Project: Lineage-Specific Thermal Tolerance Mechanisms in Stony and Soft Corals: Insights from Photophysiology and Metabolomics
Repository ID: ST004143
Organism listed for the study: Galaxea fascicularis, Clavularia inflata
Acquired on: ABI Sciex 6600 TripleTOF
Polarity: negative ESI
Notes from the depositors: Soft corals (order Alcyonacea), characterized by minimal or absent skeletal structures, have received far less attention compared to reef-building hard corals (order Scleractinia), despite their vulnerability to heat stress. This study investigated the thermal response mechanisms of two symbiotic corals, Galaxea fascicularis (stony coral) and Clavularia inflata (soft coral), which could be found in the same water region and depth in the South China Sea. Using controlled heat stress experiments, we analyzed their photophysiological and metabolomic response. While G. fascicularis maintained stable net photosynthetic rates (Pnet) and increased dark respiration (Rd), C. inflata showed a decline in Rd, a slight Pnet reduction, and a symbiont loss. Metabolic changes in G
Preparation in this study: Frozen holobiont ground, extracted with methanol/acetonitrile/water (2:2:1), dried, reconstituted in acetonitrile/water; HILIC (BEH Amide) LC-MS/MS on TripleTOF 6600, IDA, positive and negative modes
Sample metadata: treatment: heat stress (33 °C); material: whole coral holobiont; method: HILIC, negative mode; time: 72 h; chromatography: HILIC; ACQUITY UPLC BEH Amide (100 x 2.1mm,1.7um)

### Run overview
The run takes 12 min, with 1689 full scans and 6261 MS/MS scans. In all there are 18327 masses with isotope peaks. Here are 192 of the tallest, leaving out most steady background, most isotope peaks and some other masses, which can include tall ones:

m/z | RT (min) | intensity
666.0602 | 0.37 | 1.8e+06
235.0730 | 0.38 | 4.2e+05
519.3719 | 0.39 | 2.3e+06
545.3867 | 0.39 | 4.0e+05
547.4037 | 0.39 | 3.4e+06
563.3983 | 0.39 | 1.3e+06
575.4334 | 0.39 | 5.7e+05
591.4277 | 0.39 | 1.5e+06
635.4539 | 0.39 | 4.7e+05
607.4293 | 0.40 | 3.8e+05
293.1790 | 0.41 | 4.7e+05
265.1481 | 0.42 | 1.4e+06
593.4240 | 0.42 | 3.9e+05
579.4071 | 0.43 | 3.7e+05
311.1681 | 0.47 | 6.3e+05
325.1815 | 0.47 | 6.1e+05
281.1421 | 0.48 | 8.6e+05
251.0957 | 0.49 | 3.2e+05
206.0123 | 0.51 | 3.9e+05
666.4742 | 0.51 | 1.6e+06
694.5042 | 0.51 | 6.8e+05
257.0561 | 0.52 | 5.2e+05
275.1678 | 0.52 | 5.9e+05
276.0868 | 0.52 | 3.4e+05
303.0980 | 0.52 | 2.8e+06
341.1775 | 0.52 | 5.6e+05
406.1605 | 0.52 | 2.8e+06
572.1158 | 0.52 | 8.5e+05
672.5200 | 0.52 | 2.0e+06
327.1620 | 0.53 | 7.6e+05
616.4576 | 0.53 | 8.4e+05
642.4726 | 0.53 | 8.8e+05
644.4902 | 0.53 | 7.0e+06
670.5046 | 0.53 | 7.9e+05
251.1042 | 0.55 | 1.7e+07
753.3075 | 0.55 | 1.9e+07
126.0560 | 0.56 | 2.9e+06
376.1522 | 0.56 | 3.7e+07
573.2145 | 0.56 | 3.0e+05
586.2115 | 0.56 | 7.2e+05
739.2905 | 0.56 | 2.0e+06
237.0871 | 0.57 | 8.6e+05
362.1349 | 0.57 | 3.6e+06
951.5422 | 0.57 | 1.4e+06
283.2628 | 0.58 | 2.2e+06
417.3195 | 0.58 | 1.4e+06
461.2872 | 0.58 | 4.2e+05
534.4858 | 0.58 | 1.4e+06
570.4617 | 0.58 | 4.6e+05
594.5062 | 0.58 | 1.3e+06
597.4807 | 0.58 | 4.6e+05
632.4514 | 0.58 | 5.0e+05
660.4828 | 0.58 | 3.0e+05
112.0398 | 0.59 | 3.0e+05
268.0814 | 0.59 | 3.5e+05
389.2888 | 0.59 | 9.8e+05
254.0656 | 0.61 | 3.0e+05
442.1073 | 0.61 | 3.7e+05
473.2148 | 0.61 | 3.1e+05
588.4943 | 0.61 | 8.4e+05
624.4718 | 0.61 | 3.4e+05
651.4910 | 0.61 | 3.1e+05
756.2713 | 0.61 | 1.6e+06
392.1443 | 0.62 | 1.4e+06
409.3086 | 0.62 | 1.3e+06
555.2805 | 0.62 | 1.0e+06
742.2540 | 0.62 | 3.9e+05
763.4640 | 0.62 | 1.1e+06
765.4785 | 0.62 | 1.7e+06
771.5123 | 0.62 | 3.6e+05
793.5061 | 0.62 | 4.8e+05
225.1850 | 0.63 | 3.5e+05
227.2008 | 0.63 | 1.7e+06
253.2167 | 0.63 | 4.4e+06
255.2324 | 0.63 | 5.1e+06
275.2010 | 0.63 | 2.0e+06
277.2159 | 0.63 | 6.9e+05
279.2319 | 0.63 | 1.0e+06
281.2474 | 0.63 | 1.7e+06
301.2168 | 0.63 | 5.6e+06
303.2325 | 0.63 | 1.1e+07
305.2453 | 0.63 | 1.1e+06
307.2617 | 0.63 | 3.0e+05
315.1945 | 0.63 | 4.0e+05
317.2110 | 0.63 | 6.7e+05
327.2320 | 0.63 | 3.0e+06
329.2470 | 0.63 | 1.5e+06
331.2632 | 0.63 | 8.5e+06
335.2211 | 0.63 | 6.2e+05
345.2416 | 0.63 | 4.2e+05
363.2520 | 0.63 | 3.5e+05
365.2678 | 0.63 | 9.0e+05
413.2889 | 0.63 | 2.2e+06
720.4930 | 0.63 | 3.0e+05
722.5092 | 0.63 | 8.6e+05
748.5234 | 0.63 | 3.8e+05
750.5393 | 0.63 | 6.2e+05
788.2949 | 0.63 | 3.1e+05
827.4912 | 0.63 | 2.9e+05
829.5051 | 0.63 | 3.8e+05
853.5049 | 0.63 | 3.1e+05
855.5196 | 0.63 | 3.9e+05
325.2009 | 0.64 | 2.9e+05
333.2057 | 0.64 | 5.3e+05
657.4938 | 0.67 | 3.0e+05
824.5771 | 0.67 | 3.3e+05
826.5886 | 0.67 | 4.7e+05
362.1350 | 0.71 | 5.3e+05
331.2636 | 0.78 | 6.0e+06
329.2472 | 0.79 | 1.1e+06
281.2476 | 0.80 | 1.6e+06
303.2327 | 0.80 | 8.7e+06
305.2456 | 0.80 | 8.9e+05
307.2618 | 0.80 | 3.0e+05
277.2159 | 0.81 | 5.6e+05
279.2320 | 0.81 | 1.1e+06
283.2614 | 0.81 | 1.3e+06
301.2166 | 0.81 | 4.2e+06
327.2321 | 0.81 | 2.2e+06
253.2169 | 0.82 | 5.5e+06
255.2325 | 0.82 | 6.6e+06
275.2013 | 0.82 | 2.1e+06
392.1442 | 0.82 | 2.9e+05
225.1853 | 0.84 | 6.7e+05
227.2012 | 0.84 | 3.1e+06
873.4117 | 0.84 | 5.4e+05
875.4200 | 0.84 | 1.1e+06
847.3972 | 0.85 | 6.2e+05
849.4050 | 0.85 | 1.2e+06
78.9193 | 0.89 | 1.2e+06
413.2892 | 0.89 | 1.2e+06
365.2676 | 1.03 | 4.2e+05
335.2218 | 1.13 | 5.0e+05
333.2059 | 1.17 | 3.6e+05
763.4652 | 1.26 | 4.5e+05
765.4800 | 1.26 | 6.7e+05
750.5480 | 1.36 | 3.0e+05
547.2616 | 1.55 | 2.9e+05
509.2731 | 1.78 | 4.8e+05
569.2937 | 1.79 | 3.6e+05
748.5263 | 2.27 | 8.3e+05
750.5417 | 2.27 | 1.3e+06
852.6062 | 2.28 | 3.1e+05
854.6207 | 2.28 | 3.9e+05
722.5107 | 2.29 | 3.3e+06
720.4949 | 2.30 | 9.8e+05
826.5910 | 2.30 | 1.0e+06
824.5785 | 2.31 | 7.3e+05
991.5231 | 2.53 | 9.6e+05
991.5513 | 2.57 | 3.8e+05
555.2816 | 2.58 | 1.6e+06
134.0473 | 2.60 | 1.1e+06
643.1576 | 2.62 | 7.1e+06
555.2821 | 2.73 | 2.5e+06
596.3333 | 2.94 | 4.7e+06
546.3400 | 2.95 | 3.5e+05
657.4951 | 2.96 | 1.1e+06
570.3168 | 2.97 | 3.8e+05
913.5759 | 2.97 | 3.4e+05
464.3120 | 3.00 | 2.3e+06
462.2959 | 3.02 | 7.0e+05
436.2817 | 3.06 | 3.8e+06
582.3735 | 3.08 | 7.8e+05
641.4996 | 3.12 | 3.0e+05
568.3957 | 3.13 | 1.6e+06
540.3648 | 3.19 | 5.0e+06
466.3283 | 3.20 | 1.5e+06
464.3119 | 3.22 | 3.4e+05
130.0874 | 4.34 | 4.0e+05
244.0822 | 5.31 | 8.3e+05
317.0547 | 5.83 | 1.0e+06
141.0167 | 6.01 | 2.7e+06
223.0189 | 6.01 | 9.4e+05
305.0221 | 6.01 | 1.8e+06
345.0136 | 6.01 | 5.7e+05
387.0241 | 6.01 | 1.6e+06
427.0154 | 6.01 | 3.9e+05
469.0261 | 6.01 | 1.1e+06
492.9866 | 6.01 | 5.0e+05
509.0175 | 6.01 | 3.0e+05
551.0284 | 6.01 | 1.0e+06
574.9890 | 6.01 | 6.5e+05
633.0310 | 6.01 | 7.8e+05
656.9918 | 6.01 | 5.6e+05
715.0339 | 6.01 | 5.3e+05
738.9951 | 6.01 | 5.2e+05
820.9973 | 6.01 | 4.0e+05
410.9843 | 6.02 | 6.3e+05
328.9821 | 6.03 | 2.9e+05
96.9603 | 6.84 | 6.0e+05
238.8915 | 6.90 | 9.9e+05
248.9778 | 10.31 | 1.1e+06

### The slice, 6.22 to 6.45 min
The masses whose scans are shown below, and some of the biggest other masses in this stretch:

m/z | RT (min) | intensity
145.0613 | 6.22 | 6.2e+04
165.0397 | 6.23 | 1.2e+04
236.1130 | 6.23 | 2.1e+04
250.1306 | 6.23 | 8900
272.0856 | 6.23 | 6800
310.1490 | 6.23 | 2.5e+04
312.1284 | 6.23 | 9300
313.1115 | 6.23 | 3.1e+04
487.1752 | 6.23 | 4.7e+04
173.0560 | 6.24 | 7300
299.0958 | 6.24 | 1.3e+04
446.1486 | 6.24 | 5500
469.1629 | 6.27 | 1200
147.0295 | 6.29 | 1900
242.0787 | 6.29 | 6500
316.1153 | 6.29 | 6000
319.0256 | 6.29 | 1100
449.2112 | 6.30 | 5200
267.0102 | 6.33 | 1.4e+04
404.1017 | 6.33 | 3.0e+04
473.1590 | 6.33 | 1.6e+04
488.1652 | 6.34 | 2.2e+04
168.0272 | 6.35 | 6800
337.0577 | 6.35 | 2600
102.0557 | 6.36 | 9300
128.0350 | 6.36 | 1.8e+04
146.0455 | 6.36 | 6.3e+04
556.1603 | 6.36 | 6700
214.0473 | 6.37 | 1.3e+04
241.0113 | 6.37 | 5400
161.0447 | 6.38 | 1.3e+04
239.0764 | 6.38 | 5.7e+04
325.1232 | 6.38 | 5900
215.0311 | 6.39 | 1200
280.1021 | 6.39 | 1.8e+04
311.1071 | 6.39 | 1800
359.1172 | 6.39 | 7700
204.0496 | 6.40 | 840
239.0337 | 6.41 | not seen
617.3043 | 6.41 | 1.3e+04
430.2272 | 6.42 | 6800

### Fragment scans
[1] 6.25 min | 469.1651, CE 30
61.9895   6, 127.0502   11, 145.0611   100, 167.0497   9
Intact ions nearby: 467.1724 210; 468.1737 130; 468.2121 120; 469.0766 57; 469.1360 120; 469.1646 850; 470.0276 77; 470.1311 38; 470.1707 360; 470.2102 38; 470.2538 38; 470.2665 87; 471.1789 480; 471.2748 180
Ion formula probably C17H29N2O13-.
Peaks:
127.0502: C5H7N2O2-
145.0611: C5H9N2O3-
167.0497: C12H7O-

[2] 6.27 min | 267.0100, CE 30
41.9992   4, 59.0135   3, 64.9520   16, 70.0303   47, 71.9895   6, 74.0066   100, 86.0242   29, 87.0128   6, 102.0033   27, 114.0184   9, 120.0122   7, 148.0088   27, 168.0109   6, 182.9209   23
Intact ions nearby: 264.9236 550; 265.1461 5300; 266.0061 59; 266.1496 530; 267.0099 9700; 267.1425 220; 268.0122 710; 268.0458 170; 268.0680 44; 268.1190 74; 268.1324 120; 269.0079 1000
Ion C7H11N2O5S2-, likely [M-H]- of C7H12N2O5S2; structure open. Likely class: Carboxylic acids and derivatives.
Candidates for C7H12N2O5S2 [M-H]-, with the chance of each:
NC(CSSCC(NC=O)C(=O)O)C(=O)O (in silico): 0.17
NC(CSSCC(N)(C=O)C(=O)O)C(=O)O: 0.05
NC(CSSC(C=O)C(N)C(=O)O)C(=O)O: 0.04
none of these: 0.74
Peaks:
41.9992: CNO-
64.9520: HS2-
70.0303: C3H4NO-
74.0066: C2H4NS-
86.0242: C3H4NO2-
120.0122: C3H6NO2S-

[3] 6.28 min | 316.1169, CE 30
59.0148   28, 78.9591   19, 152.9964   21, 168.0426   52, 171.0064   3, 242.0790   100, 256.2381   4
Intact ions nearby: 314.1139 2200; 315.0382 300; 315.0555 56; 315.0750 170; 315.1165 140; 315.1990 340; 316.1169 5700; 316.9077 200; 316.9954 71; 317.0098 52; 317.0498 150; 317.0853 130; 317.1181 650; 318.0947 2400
[M+CH3COO]- of C8H20NO6P: Glycero-3-phosphocholine, C[N+](C)(C)CCOP(=O)([O-])OCC(O)CO. Likely class: Glycerophospholipids.
Candidates for C8H20NO6P [M+CH3COO]-, with the chance of each:
Glycero-3-phosphocholine, C[N+](C)(C)CCOP(=O)([O-])OCC(O)CO: 0.99
none of these: 0.01
Peaks:
78.9591: O3P- metaphosphate
152.9964: C3H6O5P- glycerophosphate minus water
168.0426: C4H11NO4P-
242.0790: C7H17NO6P-

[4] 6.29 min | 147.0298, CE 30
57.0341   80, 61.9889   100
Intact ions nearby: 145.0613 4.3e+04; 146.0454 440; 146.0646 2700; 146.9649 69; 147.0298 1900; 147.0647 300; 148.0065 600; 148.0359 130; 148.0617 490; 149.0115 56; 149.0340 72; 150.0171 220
Ion formula C5H7O5-; adduct and structure open. A better scan would help confirm this. Some main peaks are unassigned, so the spectrum may be mixed.

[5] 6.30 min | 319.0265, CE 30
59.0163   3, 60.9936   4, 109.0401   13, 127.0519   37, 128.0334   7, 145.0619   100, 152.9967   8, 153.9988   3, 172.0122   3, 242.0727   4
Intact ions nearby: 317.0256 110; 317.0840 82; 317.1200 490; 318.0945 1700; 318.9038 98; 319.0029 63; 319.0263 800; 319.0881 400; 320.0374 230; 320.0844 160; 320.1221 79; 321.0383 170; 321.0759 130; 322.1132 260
Fragments with one fitting formula: 109.0401 C5H5N2O-. Candidate ion formulas, none certain: C10H12ClN4O4S-, score 0.16. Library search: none.

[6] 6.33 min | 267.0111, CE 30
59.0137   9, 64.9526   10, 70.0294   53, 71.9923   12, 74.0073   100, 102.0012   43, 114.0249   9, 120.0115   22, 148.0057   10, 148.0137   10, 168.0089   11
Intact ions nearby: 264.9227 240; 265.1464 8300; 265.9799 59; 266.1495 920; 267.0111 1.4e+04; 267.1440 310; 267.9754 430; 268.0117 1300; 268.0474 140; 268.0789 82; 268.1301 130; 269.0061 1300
Ion C7H11N2O5S2-, likely [M-H]- of C7H12N2O5S2; structure open. Likely class: Carboxylic acids and derivatives.
Candidates for C7H12N2O5S2 [M-H]-, with the chance of each:
NC(CSSCC(NC=O)C(=O)O)C(=O)O (in silico): 0.17
NC(CSSCC(N)(C=O)C(=O)O)C(=O)O: 0.05
NC(CSSC(C=O)C(N)C(=O)O)C(=O)O: 0.04
none of these: 0.74
Peaks:
59.0137: C2H3O2-
64.9526: HS2-
70.0294: C3H4NO-
74.0073: C2H4NS-
102.0012: C3H4NOS-
120.0115: C3H6NO2S-

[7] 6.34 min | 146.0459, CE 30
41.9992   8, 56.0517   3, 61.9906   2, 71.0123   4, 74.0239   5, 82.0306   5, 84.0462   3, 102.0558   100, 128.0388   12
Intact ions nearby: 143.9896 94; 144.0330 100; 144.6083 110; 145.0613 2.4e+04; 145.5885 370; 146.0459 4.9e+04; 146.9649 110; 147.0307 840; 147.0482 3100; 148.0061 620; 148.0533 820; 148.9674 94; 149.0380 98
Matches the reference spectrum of glutamic acid. Formula C5H9NO4, ion [M-H]-, structure NC(CCC(=O)O)C(=O)O. Class: Organic acids and derivatives > Carboxylic acids and derivatives.
Peaks:
41.9992: CNO-
74.0239: C2H4NO2- glycinate
102.0558: C4H8NO2-

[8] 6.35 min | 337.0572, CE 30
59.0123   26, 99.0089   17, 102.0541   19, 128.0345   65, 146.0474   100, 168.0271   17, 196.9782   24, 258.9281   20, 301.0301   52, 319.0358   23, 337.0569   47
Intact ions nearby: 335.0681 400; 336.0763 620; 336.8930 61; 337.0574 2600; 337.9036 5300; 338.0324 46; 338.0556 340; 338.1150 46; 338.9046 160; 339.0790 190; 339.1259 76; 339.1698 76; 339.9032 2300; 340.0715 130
Fragments with one fitting formula: 128.0345 C5H6NO3-, 99.0089 C4H3O3-. No confident formula. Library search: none.

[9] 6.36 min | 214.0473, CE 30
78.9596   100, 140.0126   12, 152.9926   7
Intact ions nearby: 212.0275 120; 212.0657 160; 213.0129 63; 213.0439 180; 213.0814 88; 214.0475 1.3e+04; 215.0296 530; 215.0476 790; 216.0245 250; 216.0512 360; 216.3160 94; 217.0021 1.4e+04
Ion formula C5H13NO6P-; adduct and structure open. Likely class: Glycerophospholipids.
Peaks:
78.9596: O3P-

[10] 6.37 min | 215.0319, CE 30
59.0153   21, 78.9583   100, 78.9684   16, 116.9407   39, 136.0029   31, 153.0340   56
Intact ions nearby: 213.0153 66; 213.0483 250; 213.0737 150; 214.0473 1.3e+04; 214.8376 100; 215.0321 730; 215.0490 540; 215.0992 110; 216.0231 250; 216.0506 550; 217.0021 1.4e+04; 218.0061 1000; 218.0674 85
Ion C5H12O7P-, likely [M-H]- of C5H13O7P; structure open. Some main peaks are unassigned, so the spectrum may be mixed. The spectrum may be mixed.

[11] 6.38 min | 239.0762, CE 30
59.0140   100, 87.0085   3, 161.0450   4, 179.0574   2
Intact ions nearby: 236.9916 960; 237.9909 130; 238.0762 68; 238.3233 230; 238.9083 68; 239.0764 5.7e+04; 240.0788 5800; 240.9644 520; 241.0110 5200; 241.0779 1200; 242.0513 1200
Ion formula C8H15O8-; adduct and structure open. Likely class: Organooxygen compounds.
Candidates for C6H12O6 [M+CH3COO]-, with the chance of each:
myo-Inositol, OC1C(O)C(O)C(O)C(O)C1O: 0.30
none of these: 0.70
Peaks:
59.0140: C2H3O2-
161.0450: C6H9O5-

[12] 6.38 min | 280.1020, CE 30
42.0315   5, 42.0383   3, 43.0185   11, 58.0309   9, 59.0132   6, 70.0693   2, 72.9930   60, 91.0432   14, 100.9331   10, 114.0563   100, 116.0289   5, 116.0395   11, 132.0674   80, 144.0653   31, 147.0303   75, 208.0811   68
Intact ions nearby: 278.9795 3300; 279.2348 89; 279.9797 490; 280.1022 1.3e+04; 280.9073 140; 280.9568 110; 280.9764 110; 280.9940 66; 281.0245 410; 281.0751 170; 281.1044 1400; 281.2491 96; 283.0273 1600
Ion formula C10H18NO8-; adduct and structure open.
Peaks:
43.0185: C2H3O-
59.0132: C2H3O2-
72.9930: C2HO3-
91.0432: C6H5N-•
114.0563: C5H8NO2-
132.0674: C5H10NO3-
147.0303: C5H7O5-
208.0811: C7H14NO6-

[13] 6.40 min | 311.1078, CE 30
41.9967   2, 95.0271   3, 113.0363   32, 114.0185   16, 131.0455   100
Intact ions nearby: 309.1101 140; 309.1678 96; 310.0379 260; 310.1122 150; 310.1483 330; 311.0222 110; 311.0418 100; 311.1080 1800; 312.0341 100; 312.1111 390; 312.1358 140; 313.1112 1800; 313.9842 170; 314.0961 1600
Neutral losses: C6H12O6 to 131.0455. Fragments with one fitting formula: 114.0185 C4H4NO3-. No confident formula. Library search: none.

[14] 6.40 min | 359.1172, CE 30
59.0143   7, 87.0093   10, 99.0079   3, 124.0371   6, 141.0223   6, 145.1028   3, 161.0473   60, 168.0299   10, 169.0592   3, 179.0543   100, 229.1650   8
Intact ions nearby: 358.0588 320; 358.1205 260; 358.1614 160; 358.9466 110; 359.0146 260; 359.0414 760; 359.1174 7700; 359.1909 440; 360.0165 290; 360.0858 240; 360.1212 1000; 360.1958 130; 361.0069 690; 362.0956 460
Elutes with scan 11, and the two masses fit one molecule, C6H12O6, as [M+CH3COO]- there and [2M-H]- here. Without that clue: The ion at 179.0543 would be the monomer if this is a proton-bound dimer. Neutral losses: C6H12O6 to 179.0543. Fragments with one fitting formula: 87.0093 C3H3O3-, 59.0143 C2H3O2-. No confident formula. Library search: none.

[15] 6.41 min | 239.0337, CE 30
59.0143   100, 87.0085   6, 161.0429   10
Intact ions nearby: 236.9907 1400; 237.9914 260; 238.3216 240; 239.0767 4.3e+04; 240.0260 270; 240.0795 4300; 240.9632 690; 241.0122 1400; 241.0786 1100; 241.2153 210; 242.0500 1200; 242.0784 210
Fragments with one fitting formula: 87.0085 C3H3O3-, 59.0143 C2H3O2-. Candidate ion formulas, none certain: C6H11N2O6S-, score 0.23. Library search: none.

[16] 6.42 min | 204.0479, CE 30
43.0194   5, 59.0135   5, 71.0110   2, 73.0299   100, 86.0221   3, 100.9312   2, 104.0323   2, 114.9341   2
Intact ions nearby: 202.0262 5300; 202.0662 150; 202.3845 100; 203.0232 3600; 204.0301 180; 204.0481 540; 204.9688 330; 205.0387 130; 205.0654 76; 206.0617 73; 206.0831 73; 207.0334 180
Fragments with one fitting formula: 73.0299 C3H5O2-, 59.0135 C2H3O2-. No confident formula. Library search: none.

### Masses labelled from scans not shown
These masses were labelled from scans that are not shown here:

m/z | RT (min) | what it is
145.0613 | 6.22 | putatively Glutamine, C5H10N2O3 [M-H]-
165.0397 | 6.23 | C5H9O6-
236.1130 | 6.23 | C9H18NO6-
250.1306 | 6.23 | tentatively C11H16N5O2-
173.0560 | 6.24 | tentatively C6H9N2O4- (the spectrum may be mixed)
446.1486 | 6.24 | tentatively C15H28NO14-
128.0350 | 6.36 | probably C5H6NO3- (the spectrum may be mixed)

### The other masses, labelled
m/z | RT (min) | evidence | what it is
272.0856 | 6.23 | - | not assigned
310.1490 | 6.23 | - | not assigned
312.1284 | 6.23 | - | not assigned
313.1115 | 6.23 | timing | probably [2M+Na-2H]- of the molecule that gives 145.0613 (putatively Glutamine)
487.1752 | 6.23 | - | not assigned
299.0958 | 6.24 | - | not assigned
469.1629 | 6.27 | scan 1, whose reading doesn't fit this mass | not assigned
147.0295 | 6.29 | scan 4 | probably C5H7O5- (the spectrum may be mixed)
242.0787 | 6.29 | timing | probably an in-source fragment of the molecule that gives 316.1153 (Glycero-3-phosphocholine)
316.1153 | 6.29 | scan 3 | Glycero-3-phosphocholine, C8H20NO6P [M+CH3COO]-
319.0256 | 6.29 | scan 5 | not assigned
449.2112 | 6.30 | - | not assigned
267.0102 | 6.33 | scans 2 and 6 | probably C7H12N2O5S2 [M-H]-
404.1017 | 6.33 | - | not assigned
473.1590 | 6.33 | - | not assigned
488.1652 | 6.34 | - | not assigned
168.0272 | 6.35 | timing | probably [M+Na-2H]- of the molecule that gives 146.0455 (putatively glutamic acid)
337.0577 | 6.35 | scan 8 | not assigned
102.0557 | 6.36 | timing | probably an in-source fragment of the molecule that gives 146.0455 (putatively glutamic acid)
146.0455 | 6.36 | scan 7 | putatively glutamic acid, C5H9NO4 [M-H]-
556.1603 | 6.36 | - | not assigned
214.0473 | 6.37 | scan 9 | C5H13NO6P-
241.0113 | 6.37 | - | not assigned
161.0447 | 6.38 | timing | probably [M-H-H2O]- of the molecule that gives 239.0764 (C6H12O6)
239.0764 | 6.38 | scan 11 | C8H15O8-, which with 161.0447 and 359.1172 fits [M+CH3COO]- of C6H12O6
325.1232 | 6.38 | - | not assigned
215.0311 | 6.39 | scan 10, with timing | probably C5H13O7P [M-H]- (the spectrum may be mixed), though it may just be [M+Cl]- of the molecule that gives 239.0764 (C6H12O6)
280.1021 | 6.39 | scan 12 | C10H18NO8-
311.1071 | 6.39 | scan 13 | not assigned
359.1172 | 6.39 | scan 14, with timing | probably [2M-H]- of the molecule that gives 239.0764 (C6H12O6)
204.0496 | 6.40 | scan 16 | not assigned
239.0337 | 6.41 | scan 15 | not assigned
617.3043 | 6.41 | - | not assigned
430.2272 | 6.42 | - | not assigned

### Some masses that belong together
- At 6.22 min, 2 masses probably come from one molecule, putatively Glutamine (C5H10N2O3): 145.0613 [M-H]- and 313.1115 [2M+Na-2H]-.
- At 6.29 min, 2 masses probably come from one molecule, Glycero-3-phosphocholine (C8H20NO6P): 316.1153 [M+CH3COO]- and 242.0787 fragment.
- At 6.36 min, 3 masses probably come from one molecule, putatively glutamic acid (C5H9NO4): 146.0455 [M-H]-, 168.0272 [M+Na-2H]- and 102.0557 fragment.
- At 6.38 min, 3 masses probably come from one molecule, C6H12O6: 239.0764 [M+CH3COO]-, 161.0447 [M-H-H2O]- and 359.1172 [2M-H]-.